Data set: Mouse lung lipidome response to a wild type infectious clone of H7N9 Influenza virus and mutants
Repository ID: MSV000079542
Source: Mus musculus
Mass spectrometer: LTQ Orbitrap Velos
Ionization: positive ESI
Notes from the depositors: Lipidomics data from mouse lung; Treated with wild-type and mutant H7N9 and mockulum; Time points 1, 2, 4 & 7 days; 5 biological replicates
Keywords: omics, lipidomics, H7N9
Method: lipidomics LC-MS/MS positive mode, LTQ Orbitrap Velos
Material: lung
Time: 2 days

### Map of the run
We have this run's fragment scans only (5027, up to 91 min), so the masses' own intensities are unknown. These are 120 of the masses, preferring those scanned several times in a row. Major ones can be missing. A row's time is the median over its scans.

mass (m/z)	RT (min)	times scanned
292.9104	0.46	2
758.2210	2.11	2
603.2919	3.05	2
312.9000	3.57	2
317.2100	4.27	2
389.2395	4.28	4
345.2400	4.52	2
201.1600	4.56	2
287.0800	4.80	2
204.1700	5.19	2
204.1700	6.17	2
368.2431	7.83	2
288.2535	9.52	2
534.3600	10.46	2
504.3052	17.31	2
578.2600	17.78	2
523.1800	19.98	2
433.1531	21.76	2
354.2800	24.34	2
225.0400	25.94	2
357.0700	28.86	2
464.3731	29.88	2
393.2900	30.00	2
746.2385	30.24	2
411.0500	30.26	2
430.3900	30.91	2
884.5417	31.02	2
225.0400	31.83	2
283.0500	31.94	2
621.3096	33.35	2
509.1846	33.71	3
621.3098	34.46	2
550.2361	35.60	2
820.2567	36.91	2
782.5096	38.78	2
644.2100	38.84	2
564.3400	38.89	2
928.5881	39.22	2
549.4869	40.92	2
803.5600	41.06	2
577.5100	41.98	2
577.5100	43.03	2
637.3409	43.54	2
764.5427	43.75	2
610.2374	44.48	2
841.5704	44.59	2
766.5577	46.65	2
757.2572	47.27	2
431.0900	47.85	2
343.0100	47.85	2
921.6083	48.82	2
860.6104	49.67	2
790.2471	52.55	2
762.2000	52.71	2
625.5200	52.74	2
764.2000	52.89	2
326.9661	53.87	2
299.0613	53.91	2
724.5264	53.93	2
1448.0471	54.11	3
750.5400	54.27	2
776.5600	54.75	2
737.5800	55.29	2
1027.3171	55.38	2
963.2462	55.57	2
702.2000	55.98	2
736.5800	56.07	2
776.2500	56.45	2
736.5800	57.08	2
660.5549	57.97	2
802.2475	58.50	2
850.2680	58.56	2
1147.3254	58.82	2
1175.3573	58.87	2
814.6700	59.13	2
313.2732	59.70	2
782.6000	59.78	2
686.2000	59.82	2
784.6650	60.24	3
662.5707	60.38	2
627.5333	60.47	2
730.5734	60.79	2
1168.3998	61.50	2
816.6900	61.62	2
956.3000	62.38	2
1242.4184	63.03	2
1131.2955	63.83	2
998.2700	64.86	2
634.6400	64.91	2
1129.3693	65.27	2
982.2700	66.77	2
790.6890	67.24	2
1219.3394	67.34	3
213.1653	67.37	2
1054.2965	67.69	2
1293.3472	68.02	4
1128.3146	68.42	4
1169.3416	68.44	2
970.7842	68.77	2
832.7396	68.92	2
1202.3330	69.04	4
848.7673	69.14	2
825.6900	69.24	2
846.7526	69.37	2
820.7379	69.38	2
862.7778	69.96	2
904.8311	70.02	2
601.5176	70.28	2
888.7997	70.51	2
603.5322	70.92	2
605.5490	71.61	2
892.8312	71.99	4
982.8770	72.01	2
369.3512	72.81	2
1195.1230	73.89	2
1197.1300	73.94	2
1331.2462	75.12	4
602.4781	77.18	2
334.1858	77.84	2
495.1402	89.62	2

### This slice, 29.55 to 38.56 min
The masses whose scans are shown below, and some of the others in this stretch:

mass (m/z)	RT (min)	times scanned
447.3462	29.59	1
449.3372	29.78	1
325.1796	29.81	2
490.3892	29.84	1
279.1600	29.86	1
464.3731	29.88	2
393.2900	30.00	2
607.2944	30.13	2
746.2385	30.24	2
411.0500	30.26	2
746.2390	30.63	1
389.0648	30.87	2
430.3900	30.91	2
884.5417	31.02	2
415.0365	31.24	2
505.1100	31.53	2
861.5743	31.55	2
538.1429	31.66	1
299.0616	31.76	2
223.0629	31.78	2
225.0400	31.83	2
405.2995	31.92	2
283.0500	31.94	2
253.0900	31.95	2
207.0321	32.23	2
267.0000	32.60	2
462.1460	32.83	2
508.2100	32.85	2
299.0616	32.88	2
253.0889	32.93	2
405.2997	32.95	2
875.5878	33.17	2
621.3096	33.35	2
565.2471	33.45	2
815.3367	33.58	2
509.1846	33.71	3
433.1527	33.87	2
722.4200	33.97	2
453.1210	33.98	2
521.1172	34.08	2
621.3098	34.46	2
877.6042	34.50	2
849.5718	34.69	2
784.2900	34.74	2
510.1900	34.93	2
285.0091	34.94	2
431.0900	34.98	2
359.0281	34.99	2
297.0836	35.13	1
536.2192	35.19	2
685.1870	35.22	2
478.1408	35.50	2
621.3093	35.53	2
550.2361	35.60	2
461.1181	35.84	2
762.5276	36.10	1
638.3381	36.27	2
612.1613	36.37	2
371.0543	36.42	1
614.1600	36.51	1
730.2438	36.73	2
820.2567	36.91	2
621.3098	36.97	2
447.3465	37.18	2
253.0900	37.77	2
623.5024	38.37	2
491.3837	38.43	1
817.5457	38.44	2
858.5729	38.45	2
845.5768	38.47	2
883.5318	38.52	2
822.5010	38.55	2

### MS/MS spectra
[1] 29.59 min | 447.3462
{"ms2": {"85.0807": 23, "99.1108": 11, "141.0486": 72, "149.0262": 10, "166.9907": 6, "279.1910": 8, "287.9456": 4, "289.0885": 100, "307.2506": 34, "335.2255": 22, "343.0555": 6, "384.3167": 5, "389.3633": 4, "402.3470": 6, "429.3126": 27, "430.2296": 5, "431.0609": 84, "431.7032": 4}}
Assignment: Ion formula probably C28H47O4+. Much of the strong signal is not assigned to this ion.

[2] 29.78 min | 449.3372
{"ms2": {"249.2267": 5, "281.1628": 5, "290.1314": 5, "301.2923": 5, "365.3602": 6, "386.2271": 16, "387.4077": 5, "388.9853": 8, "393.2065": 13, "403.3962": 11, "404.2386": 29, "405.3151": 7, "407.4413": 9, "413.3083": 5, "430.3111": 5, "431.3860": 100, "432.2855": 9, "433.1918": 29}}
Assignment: Ion formula probably C26H45N2O4+. A better scan would help confirm this. Much of the strong signal is not assigned to this ion.

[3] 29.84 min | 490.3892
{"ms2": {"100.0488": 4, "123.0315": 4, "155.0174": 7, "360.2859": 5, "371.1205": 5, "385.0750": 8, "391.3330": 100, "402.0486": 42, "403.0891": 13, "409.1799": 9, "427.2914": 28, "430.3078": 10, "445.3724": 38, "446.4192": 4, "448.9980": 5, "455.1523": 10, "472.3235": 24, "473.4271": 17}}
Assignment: Ion formula probably C30H52NO4+. A better scan would help confirm this. Much of the strong signal is not assigned to this ion.

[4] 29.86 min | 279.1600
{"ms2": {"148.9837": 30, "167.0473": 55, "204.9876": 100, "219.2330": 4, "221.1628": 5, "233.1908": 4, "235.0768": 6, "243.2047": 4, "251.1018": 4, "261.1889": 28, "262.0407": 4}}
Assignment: Ion formula probably C16H23O4+. A better scan would help confirm this. Much of the strong signal is not assigned to this ion.

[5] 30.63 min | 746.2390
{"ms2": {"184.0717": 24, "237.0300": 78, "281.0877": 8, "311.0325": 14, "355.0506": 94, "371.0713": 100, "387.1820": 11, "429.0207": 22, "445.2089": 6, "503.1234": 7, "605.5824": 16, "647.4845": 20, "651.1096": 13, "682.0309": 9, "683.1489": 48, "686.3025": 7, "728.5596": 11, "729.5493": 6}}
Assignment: Candidate ion formulas, none certain: C34H40N3O16+ 0.13.

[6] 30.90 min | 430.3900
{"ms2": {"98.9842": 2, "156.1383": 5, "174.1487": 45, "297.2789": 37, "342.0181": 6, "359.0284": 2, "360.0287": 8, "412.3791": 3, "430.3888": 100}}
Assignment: Ion C25H52NO4+, likely [M+H]+ of C25H51NO4; structure open.
Ranked candidates for C25H51NO4 [M+H]+:
CCCCCCCCCCCCCCCC(=O)OC(C)CN(CC(C)O)CC(C)O (in silico) (17%)
other (83%)
Annotated peaks:
156.1383 C9H18NO+
174.1487 C9H20NO2+
297.2789 C19H37O2+
412.3791 C25H50NO3+ (H2O lost)
430.3888 C25H52NO4+ precursor

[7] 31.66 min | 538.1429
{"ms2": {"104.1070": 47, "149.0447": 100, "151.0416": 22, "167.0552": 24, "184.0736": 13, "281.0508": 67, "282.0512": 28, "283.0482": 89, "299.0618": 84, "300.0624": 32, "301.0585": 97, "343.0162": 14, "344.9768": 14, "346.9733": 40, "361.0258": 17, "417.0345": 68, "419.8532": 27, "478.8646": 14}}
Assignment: Low-mass fragments fit 149.0447 C5H9O5+, 104.1070 C5H14NO+. Commonly read as 104.1070 (choline), though other structures fit.

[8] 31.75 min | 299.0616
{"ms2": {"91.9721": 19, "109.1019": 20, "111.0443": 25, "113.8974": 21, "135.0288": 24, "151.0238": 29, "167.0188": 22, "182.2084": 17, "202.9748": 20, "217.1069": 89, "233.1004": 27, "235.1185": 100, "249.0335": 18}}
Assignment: Candidate ion formulas, none certain: C10H19O6S2+ 0.08. Losses from the precursor: C5H8O4 to 167.0188.

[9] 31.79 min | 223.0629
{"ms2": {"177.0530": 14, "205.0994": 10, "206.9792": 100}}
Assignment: Likely siloxane background ion. A better scan would help confirm this.

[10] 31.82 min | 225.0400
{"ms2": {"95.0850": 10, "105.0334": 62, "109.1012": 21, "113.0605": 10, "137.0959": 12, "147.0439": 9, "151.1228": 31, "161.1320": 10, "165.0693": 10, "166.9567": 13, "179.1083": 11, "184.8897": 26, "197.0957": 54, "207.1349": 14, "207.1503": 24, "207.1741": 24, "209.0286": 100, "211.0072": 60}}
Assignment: Unassigned.

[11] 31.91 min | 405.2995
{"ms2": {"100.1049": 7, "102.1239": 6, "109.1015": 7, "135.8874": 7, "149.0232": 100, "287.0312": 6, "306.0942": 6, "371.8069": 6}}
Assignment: Ion formula probably C25H41O4+.
Annotated peaks:
109.1015 C8H13+
149.0232 C8H5O3+

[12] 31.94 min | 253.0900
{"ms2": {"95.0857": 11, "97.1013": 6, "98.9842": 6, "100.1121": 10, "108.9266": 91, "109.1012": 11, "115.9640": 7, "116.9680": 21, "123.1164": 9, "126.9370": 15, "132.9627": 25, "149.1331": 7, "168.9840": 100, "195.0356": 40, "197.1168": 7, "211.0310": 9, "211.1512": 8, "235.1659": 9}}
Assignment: Low-mass fragments fit 149.1331 C11H17+, 123.1164 C9H15+, 109.1012 C8H13+, 97.1013 C7H13+, 95.0857 C7H11+.

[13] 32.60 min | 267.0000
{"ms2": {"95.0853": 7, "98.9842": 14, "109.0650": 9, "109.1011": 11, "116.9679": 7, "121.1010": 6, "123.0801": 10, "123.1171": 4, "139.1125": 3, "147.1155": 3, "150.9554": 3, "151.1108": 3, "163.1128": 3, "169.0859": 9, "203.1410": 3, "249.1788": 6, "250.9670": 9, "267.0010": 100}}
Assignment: No confident match or formula.

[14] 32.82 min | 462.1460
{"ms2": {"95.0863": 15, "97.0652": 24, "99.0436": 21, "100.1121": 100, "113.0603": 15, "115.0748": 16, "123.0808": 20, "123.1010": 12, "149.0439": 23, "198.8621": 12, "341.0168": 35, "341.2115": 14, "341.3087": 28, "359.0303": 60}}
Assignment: Likely siloxane background ion.

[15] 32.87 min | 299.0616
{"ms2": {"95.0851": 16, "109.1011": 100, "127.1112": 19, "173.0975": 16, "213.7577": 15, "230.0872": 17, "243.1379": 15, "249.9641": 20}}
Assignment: Low-mass fragments fit 95.0851 C7H11+.

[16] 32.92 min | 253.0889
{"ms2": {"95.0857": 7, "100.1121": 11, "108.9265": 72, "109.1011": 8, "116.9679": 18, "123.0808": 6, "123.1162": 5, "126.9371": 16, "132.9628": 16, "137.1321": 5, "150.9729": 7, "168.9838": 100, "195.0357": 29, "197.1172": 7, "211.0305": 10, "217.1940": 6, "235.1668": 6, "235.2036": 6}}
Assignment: Low-mass fragments fit 123.1162 C9H15+, 123.0808 C8H11O+, 109.1011 C8H13+, 95.0857 C7H11+.

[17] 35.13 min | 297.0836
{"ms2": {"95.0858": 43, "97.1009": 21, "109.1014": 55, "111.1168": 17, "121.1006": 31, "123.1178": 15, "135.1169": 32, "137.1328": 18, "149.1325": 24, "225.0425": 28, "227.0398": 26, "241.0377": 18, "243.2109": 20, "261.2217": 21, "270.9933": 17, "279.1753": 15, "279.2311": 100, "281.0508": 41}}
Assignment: Low-mass fragments fit 95.0858 C7H11+.

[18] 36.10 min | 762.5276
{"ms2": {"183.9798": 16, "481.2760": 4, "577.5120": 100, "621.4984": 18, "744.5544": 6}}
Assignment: Ion C40H77NO10P+, likely [M+H]+ of C40H76NO10P; structure open.
Annotated peaks:
621.4984 C38H70O4P+

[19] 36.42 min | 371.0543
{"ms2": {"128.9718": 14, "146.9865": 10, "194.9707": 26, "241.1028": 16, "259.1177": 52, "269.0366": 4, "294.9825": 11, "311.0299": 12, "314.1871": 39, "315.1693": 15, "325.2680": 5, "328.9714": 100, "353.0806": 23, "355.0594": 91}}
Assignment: Likely metal adduct ion. A better scan would help confirm this.

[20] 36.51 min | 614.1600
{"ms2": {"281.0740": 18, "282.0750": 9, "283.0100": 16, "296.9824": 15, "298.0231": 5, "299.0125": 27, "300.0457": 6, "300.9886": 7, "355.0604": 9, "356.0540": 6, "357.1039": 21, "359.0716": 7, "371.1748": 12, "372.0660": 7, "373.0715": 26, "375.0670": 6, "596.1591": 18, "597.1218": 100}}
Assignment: Candidate ion formulas, none certain: C28H28N3O13+ 0.09.

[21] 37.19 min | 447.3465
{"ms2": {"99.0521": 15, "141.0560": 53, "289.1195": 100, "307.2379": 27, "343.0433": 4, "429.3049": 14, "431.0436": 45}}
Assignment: Ion formula probably C28H47O4+. A better scan would help confirm this. Much of the strong signal is not assigned to this ion.

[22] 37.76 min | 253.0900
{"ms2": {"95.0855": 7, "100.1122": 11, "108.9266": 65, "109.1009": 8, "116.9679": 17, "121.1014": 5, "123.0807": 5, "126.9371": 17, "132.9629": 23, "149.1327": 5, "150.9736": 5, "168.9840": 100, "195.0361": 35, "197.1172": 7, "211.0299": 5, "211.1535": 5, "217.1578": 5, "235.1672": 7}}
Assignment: Low-mass fragments fit 123.0807 C8H11O+, 121.1014 C9H13+, 109.1009 C8H13+, 95.0855 C7H11+.

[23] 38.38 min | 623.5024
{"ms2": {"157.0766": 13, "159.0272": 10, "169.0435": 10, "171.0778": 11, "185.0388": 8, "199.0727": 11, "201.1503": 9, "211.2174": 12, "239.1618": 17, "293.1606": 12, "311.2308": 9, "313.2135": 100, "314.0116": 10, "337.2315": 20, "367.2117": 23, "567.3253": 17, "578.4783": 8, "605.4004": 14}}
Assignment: Composition C41H67O4+; not identified further. A better scan would help confirm this.

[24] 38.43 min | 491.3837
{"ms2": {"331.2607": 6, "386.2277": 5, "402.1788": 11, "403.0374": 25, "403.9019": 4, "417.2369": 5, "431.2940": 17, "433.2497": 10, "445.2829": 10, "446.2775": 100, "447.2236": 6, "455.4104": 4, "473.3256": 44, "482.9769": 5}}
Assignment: Ion formula probably C29H51N2O4+. A better scan would help confirm this. Much of the strong signal is not assigned to this ion.

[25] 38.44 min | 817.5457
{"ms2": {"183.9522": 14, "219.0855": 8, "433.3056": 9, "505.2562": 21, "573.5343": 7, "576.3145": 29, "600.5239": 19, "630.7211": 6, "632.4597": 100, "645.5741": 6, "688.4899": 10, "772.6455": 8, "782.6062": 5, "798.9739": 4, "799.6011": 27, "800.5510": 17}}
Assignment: Ion formula probably C48H73N4O7+. Another ion of the same compound would help confirm this.
Annotated peaks:
219.0855 C9H15O6+
433.3056 C25H41N2O4+
505.2562 C29H35N3O5+•
600.5239 C41H66N3+
632.4597 C45H60O2+•
688.4899 C39H66N3O7+

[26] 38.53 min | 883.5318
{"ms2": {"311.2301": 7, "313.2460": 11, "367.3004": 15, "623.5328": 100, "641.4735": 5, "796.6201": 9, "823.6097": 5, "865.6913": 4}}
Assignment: Likely the lipid PI 38:6 (C47H79O13P, [M+H]+). A better scan would help confirm this.
Annotated peaks:
367.3004 C26H39O+
641.4735 C33H70O9P+

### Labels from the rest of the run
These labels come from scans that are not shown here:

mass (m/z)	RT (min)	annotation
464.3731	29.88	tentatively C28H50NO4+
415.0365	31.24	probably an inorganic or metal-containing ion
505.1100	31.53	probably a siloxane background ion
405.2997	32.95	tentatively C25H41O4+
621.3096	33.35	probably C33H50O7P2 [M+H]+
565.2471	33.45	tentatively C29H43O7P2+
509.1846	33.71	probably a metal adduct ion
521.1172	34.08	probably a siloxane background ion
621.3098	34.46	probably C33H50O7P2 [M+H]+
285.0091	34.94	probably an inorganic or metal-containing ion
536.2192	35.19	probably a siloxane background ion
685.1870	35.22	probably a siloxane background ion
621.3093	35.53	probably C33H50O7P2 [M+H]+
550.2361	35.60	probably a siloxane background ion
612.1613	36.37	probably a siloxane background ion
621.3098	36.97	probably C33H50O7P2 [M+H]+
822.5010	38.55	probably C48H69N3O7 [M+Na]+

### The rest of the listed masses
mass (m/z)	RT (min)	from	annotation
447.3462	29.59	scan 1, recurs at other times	tentatively C28H47O4+ (the spectrum may be mixed) (perhaps background, or a peak's tail)
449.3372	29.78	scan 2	tentatively C26H45N2O4+ (the spectrum may be mixed)
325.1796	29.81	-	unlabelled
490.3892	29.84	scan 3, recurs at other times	tentatively C30H52NO4+ (the spectrum may be mixed) (perhaps background, or a peak's tail)
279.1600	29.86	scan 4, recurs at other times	tentatively C16H23O4+ (the spectrum may be mixed) (perhaps background, or a peak's tail)
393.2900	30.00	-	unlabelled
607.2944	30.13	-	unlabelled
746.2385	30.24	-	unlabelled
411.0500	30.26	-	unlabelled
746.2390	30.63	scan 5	unlabelled
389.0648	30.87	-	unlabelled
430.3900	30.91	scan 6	probably C25H51NO4 [M+H]+
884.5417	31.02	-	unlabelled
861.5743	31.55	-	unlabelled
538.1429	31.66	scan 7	unlabelled
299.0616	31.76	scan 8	unlabelled
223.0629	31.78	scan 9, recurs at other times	probably a siloxane background ion (perhaps background, or a peak's tail)
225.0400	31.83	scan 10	unlabelled
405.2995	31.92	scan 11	tentatively C25H41O4+
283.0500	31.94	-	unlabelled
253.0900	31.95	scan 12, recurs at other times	unlabelled (perhaps background, or a peak's tail)
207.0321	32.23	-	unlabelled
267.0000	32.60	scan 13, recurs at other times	unlabelled (perhaps background, or a peak's tail)
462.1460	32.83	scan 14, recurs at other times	probably a siloxane background ion (perhaps background, or a peak's tail)
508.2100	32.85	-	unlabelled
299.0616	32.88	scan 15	unlabelled
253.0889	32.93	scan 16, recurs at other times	unlabelled (perhaps background, or a peak's tail)
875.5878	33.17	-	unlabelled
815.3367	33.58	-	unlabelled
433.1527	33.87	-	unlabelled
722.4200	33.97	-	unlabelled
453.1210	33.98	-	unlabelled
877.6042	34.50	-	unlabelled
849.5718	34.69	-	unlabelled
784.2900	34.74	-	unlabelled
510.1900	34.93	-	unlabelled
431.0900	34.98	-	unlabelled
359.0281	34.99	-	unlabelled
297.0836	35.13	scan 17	unlabelled
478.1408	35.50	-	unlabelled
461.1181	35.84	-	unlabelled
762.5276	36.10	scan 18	probably C40H76NO10P [M+H]+
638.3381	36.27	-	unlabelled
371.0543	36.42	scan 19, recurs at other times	probably a metal adduct ion (perhaps background, or a peak's tail)
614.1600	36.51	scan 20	unlabelled
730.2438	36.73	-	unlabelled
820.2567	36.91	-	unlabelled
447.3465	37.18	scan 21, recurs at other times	tentatively C28H47O4+ (the spectrum may be mixed) (perhaps background, or a peak's tail)
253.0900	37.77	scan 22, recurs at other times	unlabelled (perhaps background, or a peak's tail)
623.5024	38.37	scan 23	probably C41H67O4+
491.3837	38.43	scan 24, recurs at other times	tentatively C29H51N2O4+ (the spectrum may be mixed) (perhaps background, or a peak's tail)
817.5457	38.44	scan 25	tentatively C48H73N4O7+
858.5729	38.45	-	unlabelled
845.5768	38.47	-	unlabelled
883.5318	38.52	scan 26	likely PI 38:6, C47H79O13P [M+H]+